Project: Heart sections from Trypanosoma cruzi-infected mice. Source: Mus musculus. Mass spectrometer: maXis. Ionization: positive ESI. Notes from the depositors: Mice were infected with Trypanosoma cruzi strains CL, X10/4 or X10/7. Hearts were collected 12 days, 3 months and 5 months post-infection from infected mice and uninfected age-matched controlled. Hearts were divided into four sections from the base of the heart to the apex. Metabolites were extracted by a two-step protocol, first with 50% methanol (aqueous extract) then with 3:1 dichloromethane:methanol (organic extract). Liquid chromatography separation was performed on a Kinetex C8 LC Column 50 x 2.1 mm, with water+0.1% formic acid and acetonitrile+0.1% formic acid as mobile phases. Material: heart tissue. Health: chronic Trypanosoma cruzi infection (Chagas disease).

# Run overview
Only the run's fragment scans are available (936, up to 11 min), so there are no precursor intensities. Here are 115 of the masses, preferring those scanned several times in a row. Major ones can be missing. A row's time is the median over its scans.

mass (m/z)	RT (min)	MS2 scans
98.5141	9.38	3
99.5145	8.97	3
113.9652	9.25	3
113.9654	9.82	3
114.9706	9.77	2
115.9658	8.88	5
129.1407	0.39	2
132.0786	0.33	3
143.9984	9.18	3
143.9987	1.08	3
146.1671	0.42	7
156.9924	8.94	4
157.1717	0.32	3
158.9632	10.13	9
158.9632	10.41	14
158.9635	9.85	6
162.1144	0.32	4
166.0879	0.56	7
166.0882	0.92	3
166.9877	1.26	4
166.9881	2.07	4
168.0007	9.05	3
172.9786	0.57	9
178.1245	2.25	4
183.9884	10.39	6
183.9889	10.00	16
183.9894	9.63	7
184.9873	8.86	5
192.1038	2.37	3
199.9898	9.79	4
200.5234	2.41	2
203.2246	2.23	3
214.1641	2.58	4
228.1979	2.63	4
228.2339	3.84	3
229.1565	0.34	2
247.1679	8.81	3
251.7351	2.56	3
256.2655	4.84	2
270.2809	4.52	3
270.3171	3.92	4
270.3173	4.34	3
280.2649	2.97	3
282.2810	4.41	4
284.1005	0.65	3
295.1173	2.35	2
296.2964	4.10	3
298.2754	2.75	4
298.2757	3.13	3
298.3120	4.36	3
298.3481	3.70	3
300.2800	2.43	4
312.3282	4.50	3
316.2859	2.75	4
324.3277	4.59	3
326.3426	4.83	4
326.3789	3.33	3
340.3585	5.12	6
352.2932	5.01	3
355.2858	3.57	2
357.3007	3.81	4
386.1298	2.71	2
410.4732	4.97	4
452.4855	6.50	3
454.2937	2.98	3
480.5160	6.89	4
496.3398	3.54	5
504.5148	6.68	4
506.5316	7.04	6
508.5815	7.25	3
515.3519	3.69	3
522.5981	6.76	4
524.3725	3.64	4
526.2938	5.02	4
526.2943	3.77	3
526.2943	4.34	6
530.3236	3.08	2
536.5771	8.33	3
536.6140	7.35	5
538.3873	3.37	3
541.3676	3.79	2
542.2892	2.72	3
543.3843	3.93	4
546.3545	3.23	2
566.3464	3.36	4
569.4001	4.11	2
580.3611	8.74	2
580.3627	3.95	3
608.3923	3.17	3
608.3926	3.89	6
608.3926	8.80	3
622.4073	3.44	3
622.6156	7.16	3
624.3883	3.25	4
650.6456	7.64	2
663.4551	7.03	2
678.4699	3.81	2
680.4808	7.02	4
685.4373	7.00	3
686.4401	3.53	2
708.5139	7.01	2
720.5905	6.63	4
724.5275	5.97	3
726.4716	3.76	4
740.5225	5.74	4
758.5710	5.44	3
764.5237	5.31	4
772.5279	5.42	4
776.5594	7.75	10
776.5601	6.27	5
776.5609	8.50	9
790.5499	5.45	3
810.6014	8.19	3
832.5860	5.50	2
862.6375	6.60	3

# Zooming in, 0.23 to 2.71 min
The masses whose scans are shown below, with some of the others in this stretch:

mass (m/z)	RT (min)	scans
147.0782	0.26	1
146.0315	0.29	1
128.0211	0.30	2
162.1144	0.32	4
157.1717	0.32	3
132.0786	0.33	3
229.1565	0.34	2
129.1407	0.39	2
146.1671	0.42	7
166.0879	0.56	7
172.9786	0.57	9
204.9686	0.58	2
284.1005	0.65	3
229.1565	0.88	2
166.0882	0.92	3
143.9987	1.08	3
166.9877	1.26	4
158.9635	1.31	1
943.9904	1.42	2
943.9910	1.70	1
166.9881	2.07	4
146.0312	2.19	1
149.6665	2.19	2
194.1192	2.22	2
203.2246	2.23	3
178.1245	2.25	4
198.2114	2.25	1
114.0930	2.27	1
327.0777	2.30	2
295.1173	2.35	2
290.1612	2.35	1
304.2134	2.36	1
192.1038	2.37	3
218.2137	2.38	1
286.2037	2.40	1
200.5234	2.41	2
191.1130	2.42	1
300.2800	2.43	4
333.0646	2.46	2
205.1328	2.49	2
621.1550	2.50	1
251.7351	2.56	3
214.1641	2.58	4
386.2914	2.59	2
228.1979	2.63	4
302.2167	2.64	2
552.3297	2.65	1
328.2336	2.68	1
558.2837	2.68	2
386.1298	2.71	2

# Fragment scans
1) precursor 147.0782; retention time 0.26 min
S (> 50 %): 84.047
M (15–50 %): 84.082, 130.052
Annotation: Precursor loses NH3 to 130.052. Small ions: 84.082 C5H10N+. Possible markers: 84.082 (lysine or pipecolate immonium).

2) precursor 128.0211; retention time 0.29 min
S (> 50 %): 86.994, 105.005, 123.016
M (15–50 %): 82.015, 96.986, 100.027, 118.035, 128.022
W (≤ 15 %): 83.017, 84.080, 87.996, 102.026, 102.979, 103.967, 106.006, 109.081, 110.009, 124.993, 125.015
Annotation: Precursor loses CO to 100.027, CH2O2 to 82.015.

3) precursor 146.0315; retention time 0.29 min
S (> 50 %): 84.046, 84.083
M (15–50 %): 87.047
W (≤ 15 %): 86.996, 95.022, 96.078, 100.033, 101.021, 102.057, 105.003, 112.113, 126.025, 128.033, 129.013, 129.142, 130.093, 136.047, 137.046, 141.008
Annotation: Unknown.

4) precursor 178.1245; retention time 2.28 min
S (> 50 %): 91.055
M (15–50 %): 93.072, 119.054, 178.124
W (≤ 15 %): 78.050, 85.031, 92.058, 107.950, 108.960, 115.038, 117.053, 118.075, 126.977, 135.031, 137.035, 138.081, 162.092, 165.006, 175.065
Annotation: Composition C11H16NO+; not identified further. This scan alone may not settle the call.
Chance of each structure for C11H16NO [M]+:
- (2-formylphenyl)methyl-trimethylazanium, C[N+](C)(C)Cc1ccccc1C=O 34%
- (4-formylphenyl)methyl-trimethylazanium, C[N+](C)(C)Cc1ccc(C=O)cc1 22%
- trimethyl-(2-oxo-1-phenylethyl)azanium, C[N+](C)(C)C(C=O)c1ccccc1 5%
- trimethyl(phenacyl)azanium, C[N+](C)(C)CC(=O)c1ccccc1 4%
- none of these 35%

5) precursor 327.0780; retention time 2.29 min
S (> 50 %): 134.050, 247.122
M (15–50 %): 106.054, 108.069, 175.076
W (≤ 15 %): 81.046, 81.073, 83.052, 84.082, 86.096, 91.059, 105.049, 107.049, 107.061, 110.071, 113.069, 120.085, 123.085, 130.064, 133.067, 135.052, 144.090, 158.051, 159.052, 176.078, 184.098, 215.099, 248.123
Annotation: Precursor loses SO3 to 247.122. Small ions: 86.096 C5H12N+, 81.046 C4H5N2+.

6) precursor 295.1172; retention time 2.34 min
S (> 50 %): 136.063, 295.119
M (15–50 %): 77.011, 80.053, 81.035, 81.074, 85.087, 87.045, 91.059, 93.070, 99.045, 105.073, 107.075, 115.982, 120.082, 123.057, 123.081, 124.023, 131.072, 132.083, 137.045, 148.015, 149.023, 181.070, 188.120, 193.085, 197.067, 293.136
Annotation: Small ions: 87.045 C4H7O2+, 81.035 C5H5O+.

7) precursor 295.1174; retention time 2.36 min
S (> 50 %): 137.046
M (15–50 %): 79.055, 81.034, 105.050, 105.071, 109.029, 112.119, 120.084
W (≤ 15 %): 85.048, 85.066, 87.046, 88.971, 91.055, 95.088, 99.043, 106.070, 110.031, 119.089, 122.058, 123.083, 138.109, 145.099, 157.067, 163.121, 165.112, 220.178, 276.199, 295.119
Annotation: Best ion formula, uncertain: C13H20NaO6+. This ion alone may not settle the call.

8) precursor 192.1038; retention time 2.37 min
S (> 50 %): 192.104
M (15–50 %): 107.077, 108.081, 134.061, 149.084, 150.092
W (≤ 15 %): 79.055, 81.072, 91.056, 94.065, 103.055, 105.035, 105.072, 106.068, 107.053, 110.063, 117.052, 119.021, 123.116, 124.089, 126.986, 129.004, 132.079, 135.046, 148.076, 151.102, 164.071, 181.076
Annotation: Composition C11H14NO2+; not identified further. This scan alone may not settle the call.

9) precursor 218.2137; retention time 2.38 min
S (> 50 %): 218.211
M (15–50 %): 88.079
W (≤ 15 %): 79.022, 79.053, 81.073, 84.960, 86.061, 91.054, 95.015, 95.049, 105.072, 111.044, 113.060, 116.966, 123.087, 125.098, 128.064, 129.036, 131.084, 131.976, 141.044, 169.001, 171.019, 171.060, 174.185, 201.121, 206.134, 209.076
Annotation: Not annotated.

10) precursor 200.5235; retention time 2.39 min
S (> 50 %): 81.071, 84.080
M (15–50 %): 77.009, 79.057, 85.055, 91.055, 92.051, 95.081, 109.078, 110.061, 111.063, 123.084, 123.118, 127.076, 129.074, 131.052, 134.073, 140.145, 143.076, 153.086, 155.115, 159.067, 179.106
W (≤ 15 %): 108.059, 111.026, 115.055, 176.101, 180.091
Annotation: Unknown.

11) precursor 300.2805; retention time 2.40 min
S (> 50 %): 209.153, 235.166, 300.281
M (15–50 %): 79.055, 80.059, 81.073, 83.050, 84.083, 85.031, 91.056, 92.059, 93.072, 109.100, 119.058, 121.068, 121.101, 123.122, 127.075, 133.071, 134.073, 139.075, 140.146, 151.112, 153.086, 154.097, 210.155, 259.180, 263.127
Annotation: Small ions: 79.055 C6H7+.

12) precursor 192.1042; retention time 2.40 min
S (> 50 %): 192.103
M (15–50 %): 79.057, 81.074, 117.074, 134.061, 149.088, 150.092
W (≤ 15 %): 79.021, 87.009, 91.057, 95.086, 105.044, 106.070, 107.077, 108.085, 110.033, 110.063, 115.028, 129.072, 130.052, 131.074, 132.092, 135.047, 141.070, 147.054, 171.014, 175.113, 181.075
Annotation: Small ions: 95.086 C7H11+.

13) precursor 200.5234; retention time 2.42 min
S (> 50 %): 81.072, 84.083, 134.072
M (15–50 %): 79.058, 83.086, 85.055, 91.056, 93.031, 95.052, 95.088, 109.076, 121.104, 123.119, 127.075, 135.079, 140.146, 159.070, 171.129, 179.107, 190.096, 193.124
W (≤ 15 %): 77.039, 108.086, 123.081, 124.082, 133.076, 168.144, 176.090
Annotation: No annotation.

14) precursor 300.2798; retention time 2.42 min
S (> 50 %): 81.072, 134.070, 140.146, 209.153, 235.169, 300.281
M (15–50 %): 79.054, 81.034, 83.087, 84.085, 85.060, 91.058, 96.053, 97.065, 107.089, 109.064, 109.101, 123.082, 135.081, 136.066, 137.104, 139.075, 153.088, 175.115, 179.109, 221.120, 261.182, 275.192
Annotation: Small ions: 83.087 C6H11+.

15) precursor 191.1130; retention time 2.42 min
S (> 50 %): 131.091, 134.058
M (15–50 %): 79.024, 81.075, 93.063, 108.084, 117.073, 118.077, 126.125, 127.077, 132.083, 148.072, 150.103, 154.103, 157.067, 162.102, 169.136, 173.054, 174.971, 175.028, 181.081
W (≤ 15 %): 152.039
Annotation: Precursor loses C2H4O2 to 131.091.

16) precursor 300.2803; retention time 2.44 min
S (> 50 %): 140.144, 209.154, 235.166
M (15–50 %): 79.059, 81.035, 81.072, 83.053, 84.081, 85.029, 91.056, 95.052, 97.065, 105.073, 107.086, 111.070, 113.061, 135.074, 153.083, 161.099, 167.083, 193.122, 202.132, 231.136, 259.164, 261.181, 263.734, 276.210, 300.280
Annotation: Small ions: 85.029 C4H5O2+, 84.081 C5H10N+. Possible markers: 84.081 (lysine or pipecolate immonium).

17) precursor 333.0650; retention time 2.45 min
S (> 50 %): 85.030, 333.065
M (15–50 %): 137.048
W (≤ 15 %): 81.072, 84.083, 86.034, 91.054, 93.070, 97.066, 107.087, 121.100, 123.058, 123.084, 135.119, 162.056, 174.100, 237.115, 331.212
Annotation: [M+Na]+ of C12H14N4O4S; a weak lead is Sulfadimethoxine, COc1cc(NS(=O)(=O)c2ccc(N)cc2)nc(OC)n1 or something close to it. This ion alone may not settle the call.

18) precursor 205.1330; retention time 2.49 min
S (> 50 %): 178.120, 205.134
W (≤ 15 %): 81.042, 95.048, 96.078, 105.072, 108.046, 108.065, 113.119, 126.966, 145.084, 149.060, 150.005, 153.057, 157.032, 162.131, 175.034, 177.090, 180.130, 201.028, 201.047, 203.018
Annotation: Best ion formula, uncertain: C12H17N2O+. This scan alone may not settle the call.

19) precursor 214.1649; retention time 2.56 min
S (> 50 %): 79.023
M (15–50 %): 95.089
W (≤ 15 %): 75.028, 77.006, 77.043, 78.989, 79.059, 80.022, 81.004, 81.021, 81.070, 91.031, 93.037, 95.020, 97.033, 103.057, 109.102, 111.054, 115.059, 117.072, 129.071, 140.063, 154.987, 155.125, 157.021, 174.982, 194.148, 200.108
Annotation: Small ions: 109.102 C8H13+, 81.070 C6H9+.

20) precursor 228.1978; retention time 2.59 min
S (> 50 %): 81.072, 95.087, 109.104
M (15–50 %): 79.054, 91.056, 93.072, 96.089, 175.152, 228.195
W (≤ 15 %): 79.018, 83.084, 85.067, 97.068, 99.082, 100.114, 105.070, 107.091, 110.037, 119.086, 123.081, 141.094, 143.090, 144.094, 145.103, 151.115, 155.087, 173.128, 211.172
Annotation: Fragments: 81.072 C6H9+, 79.054 C6H7+. Best ion formula, uncertain: C13H26NO2+. Some main peaks are unassigned, so the spectrum may be mixed.

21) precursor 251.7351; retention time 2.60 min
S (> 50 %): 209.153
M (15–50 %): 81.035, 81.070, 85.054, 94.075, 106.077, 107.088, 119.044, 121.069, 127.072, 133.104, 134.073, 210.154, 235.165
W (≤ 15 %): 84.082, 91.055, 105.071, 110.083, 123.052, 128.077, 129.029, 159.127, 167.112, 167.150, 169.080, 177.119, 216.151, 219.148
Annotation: No confident match or formula.

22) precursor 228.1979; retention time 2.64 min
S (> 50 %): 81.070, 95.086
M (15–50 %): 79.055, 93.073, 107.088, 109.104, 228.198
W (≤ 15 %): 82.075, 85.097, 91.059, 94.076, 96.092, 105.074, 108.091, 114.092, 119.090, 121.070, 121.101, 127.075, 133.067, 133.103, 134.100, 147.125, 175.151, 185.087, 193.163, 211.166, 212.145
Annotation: Composition C13H26NO2+; not identified further. This scan alone may not settle the call.

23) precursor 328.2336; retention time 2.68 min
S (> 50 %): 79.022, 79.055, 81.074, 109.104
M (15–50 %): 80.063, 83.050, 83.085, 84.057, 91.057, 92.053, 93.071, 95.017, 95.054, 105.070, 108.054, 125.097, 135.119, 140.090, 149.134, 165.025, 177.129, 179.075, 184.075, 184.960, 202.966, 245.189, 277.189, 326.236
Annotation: Best ion formula, uncertain: C14H34NO7+. The call may need more than this one scan. Some main peaks are unassigned, so the spectrum may be mixed.

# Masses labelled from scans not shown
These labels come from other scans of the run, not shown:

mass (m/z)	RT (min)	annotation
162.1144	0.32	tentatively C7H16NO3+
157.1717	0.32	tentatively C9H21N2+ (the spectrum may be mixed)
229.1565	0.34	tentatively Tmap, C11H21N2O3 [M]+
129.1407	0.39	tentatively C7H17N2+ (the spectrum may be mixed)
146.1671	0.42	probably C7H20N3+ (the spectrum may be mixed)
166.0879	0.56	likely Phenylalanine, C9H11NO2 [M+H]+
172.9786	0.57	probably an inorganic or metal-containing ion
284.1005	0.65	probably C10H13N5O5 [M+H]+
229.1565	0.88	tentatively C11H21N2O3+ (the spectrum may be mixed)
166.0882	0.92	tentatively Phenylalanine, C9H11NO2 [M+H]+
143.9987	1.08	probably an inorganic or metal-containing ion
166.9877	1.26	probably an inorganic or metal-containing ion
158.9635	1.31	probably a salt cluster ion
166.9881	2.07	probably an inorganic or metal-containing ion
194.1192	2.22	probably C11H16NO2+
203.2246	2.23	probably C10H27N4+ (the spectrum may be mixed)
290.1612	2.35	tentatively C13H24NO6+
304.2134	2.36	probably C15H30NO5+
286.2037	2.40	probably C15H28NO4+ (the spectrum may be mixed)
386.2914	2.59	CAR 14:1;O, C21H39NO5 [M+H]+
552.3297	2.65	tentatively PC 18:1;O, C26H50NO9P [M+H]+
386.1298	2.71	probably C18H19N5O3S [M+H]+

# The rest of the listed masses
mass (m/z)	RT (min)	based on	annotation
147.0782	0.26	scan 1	no label
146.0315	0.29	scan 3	no label
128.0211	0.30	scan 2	no label
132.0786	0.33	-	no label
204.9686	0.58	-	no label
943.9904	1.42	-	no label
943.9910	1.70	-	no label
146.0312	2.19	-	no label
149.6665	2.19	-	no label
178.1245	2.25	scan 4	probably C11H16NO+
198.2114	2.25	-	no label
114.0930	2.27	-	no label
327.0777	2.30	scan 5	no label
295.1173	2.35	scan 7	tentatively C13H20NaO6+
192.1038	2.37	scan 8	probably C11H14NO2+
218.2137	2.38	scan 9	no label
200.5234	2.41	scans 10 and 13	no label
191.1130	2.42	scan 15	no label
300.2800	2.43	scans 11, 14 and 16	no label
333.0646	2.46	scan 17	tentatively Sulfadimethoxine or an isomer, C12H14N4O4S [M+Na]+, often an added standard
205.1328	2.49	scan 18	tentatively C12H17N2O+
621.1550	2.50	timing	probably [2M+H]+ of the molecule that gives 333.0646 (tentatively Sulfadimethoxine or an isomer), often an added standard
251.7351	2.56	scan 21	no label
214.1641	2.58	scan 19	no label
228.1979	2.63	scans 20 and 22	tentatively C13H26NO2+ (the spectrum may be mixed)
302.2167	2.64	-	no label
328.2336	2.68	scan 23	tentatively C14H34NO7+ (the spectrum may be mixed)
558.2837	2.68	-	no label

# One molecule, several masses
- At 2.46 min, 2 masses probably come from one molecule, tentatively Sulfadimethoxine or an isomer (C12H14N4O4S), often an added standard: 333.0646 [M+Na]+ and 621.1550 [2M+H]+.